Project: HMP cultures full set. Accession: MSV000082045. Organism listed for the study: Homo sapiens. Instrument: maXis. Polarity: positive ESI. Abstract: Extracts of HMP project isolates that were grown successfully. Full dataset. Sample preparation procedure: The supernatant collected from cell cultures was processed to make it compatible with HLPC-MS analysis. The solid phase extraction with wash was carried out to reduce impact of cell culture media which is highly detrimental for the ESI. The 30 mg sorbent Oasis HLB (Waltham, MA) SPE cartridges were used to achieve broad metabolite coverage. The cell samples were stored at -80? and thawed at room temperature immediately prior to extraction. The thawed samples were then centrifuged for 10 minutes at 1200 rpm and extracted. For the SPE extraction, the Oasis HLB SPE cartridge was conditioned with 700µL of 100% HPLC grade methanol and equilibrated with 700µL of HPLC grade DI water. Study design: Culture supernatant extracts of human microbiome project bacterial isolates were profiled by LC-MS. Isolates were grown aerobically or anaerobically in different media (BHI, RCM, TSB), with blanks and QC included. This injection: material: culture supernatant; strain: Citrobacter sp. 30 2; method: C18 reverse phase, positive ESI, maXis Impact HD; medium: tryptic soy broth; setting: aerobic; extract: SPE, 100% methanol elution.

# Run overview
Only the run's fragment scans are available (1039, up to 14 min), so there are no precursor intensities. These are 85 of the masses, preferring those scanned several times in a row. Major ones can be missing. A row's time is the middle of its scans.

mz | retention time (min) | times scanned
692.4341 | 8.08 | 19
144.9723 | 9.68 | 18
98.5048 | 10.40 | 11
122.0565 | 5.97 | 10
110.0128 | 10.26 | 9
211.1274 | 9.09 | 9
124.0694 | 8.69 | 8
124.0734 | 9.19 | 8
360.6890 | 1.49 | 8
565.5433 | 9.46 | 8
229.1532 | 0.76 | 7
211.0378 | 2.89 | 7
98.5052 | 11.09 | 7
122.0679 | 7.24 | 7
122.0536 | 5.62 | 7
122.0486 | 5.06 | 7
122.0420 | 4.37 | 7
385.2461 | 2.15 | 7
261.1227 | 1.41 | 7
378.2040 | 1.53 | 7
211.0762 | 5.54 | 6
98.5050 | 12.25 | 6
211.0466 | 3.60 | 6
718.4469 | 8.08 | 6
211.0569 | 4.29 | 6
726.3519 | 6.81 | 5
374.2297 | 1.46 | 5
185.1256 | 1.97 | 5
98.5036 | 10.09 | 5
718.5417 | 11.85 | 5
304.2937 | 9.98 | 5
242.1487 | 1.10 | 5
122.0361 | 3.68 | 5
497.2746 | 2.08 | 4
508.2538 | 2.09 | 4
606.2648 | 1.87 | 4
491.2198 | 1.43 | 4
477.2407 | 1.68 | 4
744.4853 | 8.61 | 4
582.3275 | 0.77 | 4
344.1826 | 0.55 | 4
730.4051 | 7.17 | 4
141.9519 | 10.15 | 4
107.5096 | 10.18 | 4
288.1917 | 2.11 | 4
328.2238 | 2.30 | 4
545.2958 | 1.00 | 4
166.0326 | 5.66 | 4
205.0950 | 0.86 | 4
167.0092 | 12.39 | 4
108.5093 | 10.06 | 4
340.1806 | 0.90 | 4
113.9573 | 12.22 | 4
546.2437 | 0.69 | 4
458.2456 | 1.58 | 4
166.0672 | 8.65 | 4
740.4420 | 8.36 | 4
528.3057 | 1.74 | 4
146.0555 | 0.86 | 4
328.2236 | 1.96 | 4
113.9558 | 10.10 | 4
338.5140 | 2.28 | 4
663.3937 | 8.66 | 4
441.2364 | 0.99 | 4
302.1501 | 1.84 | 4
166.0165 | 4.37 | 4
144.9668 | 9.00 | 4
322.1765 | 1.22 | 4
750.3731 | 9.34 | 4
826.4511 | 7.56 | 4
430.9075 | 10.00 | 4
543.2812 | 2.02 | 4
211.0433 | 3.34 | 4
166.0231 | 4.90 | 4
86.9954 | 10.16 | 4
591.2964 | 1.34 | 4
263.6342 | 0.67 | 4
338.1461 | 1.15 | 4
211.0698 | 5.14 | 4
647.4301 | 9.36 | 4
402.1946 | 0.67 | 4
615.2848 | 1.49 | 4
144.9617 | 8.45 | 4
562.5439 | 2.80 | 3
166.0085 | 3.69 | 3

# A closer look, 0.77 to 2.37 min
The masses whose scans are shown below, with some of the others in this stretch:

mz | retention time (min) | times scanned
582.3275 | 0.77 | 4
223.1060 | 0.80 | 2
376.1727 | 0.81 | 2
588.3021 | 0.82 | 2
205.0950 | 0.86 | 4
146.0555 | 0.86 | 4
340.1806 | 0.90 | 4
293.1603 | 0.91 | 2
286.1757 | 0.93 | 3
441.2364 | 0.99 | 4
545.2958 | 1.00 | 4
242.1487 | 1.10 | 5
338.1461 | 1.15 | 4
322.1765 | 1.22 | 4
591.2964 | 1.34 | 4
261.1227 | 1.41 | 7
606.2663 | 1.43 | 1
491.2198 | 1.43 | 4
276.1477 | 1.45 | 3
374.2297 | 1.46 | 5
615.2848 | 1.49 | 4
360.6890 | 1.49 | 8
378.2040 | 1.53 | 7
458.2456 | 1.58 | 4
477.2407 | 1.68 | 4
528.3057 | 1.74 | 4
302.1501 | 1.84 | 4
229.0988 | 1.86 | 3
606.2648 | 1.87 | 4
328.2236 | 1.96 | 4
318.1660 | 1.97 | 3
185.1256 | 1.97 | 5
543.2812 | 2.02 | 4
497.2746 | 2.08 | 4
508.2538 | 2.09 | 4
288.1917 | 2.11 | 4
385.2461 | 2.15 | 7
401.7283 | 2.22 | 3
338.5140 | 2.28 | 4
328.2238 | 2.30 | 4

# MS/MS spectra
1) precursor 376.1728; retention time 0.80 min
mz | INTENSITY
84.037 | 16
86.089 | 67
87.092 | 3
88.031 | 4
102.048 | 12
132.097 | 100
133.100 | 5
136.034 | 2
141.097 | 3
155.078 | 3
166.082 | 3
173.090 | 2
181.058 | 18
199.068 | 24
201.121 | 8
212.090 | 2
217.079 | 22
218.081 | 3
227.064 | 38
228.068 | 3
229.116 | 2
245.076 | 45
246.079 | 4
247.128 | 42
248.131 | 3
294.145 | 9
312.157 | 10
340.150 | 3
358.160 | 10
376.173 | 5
C15H26N3O8+; most likely C15H25N3O8 as [M+H]+. No structure assigned.

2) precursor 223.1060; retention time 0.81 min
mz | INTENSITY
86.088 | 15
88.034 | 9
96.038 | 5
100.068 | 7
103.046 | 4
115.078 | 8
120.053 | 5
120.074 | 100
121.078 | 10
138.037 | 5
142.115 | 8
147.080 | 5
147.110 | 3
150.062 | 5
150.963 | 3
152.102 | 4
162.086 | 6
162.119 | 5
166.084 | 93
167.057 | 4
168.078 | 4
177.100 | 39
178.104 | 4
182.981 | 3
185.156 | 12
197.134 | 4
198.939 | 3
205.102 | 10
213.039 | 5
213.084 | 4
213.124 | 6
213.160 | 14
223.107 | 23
The ion is C11H15N2O3+. A better scan would help confirm this. Much of the strong signal is not assigned to this ion.

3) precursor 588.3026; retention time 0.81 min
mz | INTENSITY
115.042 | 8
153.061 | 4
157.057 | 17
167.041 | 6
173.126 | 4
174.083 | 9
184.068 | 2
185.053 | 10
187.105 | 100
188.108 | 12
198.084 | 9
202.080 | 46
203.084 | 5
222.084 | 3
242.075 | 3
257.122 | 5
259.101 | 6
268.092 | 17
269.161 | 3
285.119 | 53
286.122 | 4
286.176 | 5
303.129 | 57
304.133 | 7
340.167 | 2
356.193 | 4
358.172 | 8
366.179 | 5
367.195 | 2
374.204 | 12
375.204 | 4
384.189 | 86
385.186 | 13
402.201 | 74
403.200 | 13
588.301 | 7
Best ion formula, uncertain: C24H42N7O10+.
Fragment ions:
  m/z 366.179 C21H24N3O3+
  m/z 385.186 C19H29O8+
  m/z 402.201 C21H28N3O5+
  m/z 403.200 C13H31N4O10+ loss of C11H11N3
  m/z 588.301 C24H42N7O10+ (precursor)

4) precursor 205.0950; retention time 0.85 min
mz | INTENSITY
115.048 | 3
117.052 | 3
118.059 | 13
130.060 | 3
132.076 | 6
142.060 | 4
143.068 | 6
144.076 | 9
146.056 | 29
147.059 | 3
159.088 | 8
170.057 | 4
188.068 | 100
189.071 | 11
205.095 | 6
Neutral losses: NH3 to 188.068. Tentative formulas, best first: C9H12F3N2+, score 0.28. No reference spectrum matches.

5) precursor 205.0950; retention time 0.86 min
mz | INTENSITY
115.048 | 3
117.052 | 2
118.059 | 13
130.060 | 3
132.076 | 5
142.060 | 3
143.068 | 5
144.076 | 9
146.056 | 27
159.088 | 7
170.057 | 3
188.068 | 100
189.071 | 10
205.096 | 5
Neutral losses: NH3 to 188.068. Tentative formulas, best first: C9H12F3N2+, score 0.47. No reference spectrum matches.

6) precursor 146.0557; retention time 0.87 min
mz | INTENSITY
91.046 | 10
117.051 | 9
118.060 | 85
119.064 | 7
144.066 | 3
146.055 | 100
Neutral losses: CO to 118.060. Tentative formulas, best first: C4H8N3O3+, score 0.15. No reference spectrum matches.

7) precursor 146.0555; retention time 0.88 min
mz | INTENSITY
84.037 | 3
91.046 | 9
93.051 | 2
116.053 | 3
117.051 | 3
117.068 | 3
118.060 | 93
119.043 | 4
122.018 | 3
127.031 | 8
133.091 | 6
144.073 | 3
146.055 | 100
Neutral losses: CO to 118.060. Tentative formulas, best first: C4H8N3O3+, score 0.09. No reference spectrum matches.

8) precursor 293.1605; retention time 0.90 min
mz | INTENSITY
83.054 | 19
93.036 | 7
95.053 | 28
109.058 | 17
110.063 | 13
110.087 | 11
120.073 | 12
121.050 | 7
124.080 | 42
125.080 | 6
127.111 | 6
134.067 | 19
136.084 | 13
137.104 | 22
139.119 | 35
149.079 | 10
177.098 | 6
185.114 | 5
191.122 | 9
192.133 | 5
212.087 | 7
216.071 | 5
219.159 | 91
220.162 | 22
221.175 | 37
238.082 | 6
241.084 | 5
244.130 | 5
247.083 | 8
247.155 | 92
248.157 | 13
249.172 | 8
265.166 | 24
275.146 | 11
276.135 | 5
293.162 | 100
The ion is C14H21N4O3+. A better scan would help confirm this.
Fragment ions:
  m/z 121.050 C5H5N4+ loss of C9H16O3
  m/z 127.111 C8H15O+ loss of C6H6N4O2
  m/z 177.098 C5H13N4O3+ loss of C9H8
  m/z 219.159 C12H19N4+ loss of C2H2O3
  m/z 221.175 C12H21N4+ loss of C2O3
  m/z 247.155 C13H19N4O+ loss of CH2O2
  m/z 249.172 C13H21N4O+ loss of CO2
  m/z 265.166 C13H21N4O2+ loss of CO
  m/z 276.135 C14H18N3O3+ loss of NH3
  m/z 293.162 C14H21N4O3+ (precursor)

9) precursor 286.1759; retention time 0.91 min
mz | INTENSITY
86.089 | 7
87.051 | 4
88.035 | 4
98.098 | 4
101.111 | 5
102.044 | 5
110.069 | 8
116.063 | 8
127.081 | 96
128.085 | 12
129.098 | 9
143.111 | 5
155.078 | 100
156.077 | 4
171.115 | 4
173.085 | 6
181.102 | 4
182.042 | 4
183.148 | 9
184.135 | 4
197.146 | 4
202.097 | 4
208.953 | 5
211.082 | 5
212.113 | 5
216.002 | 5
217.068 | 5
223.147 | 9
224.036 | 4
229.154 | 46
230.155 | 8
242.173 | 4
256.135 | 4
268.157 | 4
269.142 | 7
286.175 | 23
C13H24N3O4+; most likely C13H23N3O4 as [M+H]+. No structure assigned. Much of the strong signal is not assigned to this ion.

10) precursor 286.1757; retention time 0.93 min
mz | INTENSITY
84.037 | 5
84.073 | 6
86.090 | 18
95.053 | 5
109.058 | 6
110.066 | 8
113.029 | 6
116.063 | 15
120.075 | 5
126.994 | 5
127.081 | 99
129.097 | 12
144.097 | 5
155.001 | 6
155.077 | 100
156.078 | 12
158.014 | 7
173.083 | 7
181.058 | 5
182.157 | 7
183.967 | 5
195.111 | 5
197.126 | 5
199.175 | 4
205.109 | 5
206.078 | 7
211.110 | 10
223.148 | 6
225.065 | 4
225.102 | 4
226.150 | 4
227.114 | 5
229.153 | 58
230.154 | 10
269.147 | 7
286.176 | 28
C13H24N3O4+; most likely C13H23N3O4 as [M+H]+. No structure assigned. Much of the strong signal is not assigned to this ion.

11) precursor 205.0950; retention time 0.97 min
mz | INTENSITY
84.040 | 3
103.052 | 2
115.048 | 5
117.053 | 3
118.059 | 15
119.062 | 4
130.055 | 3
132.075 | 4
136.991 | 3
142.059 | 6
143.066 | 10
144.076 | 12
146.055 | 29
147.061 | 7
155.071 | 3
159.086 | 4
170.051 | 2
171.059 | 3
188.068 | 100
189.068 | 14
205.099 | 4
Neutral losses: NH3 to 188.068. Tentative formulas, best first: C9H12F3N2+, score 0.43. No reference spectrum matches.

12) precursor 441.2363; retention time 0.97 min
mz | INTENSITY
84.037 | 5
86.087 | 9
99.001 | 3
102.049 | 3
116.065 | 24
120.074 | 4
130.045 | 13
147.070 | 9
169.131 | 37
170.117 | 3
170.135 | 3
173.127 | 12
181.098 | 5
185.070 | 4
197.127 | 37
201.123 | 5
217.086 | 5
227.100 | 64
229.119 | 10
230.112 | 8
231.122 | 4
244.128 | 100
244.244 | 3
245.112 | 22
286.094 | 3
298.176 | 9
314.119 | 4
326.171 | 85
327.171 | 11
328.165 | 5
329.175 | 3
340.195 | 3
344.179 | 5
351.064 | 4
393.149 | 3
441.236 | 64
C20H33N4O7+; most likely C20H32N4O7 as [M+H]+. No structure assigned. A better scan would help confirm this.
Fragment ions:
  m/z 173.127 C8H17N2O2+
  m/z 197.127 C10H17N2O2+
  m/z 201.123 C9H17N2O3+
  m/z 217.086 C13H13O3+
  m/z 229.119 C10H17N2O4+
  m/z 230.112 C9H16N3O4+
  m/z 244.128 C10H18N3O4+ loss of C10H15NO3
  m/z 245.112 C10H17N2O5+ loss of C10H16N2O2
  m/z 298.176 C14H24N3O4+ loss of C6H9NO3
  m/z 327.171 C19H23N2O3+
  m/z 328.165 C18H22N3O3+
  m/z 344.179 C15H26N3O6+ loss of C5H7NO
  m/z 441.236 C20H33N4O7+ (precursor)

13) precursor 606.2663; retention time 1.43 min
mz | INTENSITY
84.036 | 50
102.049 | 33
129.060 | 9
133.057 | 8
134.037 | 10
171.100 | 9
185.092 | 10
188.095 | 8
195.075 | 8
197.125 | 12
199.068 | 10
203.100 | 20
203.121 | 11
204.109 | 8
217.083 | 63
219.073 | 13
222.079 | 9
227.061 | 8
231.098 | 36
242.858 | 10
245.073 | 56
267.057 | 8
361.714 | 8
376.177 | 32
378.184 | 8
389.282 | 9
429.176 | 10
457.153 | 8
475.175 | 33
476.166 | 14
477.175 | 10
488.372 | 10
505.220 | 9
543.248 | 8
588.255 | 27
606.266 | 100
Formula C31H36FN7O3S ([M+H]+), rings plus double bonds: 17. No structure assigned.
Fragment ions:
  m/z 185.092 C8H13N2O3+
  m/z 195.075 C9H11N2O3+
  m/z 197.125 C8H15N5O+•
  m/z 199.068 C9H12FN2S+
  m/z 203.100 C9H16FN2S+
  m/z 203.121 C9H19N2OS+
  m/z 204.109 C6H14N5O3+
  m/z 505.220 C27H30FN6OS+ loss of C4H7NO2
  m/z 543.248 C30H32FN6O3+ loss of CH5NS
  m/z 588.255 C31H35FN7O2S+ loss of H2O
  m/z 606.266 C31H37FN7O3S+ (precursor)

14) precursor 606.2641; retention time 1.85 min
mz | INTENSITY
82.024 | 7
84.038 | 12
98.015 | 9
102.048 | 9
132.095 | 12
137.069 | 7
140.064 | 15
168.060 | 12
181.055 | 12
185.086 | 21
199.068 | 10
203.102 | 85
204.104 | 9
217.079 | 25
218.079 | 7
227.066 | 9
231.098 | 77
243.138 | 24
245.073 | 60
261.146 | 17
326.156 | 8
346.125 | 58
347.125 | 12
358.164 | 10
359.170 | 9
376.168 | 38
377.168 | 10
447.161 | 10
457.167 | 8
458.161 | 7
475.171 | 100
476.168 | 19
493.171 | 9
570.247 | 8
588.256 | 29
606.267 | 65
Ion C28H35F3N7O5+; neutral C28H34F3N7O5, RDBE 14; structure open.
Fragment ions:
  m/z 98.015 C3HFN3+
  m/z 203.102 C8H15N2O4+
  m/z 588.256 C28H33F3N7O4+ loss of H2O
  m/z 606.267 C28H35F3N7O5+ (precursor)

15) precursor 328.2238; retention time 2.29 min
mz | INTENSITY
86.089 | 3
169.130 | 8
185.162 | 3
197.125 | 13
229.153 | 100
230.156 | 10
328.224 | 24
Tentatively Ile-Pro-Val, CCC(C)C(N)C(=O)N1CCCC1C(=O)NC(C(=O)O)C(C)C or a related isomer (C16H29N3O4, [M+H]+). A better scan would help confirm this.
Candidates for C16H29N3O4 [M+H]+, with the chance of each:
  Ile-Pro-Val, CCC(C)C(N)C(=O)N1CCCC1C(=O)NC(C(=O)O)C(C)C 0.25
  Leu-Pro-Val, CC(C)CC(N)C(=O)N1CCCC1C(=O)NC(C(=O)O)C(C)C 0.11
  not listed 0.64
Fragment ions:
  m/z 229.153 C11H21N2O3+ loss of C5H9NO
  m/z 328.224 C16H30N3O4+ (precursor)

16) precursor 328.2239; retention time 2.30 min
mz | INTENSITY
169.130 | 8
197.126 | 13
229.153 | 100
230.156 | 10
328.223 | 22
Tentatively Ile-Pro-Val, CCC(C)C(N)C(=O)N1CCCC1C(=O)NC(C(=O)O)C(C)C or a related isomer (C16H29N3O4, [M+H]+). A better scan would help confirm this.
Candidates for C16H29N3O4 [M+H]+, with the chance of each:
  Ile-Pro-Val, CCC(C)C(N)C(=O)N1CCCC1C(=O)NC(C(=O)O)C(C)C 0.25
  Leu-Pro-Val, CC(C)CC(N)C(=O)N1CCCC1C(=O)NC(C(=O)O)C(C)C 0.11
  not listed 0.64
Fragment ions:
  m/z 229.153 C11H21N2O3+ loss of C5H9NO
  m/z 328.223 C16H30N3O4+ (precursor)

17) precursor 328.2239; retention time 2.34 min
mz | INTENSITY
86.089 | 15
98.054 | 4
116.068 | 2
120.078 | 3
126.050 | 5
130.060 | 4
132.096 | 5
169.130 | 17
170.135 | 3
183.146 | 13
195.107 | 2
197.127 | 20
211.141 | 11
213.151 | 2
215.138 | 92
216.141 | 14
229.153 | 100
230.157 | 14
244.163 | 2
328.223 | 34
C16H30N3O4+; most likely C16H29N3O4 as [M+H]+. No structure assigned.
Candidates for C16H29N3O4 [M+H]+, with the chance of each:
  Diprotin B, CC(C)CC(NC(=O)C1CCCN1C(=O)C(N)C(C)C)C(=O)O 0.09
  CCC(C)C(NC(=O)C1CCCN1C(=O)C(N)C(C)C)C(=O)O 0.04
  not listed 0.87
Fragment ions:
  m/z 197.127 C10H17N2O2+ loss of C6H13NO2
  m/z 215.138 C10H19N2O3+ loss of C6H11NO
  m/z 229.153 C11H21N2O3+ loss of C5H9NO
  m/z 328.223 C16H30N3O4+ (precursor)

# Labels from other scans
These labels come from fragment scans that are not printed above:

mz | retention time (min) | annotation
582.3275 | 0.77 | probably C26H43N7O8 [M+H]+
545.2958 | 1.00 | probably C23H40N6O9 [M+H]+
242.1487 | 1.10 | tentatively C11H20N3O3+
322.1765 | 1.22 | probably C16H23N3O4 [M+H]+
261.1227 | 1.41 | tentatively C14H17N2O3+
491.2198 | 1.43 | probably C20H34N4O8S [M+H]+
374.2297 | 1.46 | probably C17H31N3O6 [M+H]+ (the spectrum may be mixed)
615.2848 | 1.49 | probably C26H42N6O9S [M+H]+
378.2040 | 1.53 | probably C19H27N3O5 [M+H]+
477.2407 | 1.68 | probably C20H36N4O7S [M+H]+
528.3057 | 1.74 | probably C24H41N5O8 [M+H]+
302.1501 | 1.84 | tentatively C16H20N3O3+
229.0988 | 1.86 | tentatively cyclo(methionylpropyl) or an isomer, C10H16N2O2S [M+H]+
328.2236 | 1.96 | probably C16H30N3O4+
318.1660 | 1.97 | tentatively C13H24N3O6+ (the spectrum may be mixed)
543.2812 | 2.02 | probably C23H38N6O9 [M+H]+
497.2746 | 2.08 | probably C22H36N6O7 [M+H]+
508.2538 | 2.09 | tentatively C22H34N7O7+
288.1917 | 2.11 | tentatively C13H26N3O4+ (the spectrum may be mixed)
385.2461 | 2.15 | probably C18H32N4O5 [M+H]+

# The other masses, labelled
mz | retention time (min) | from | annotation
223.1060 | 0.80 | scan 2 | probably C11H15N2O3+ (the spectrum may be mixed)
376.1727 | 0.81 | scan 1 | probably C15H25N3O8 [M+H]+
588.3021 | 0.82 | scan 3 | tentatively C24H42N7O10+
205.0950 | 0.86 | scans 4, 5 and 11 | unknown
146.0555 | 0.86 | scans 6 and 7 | unknown
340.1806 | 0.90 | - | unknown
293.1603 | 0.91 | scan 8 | probably C14H21N4O3+
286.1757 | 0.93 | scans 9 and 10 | probably C13H23N3O4 [M+H]+ (the spectrum may be mixed)
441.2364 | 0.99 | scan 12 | probably C20H32N4O7 [M+H]+
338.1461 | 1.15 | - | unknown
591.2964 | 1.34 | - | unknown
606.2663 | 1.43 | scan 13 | probably C31H36FN7O3S [M+H]+
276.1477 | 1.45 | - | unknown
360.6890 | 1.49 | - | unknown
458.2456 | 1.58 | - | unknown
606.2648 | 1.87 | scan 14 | C28H35F3N7O5+
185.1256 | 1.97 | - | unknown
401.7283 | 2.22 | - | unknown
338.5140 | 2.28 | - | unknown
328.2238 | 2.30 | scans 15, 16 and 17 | tentatively Ile-Pro-Val or an isomer, C16H29N3O4 [M+H]+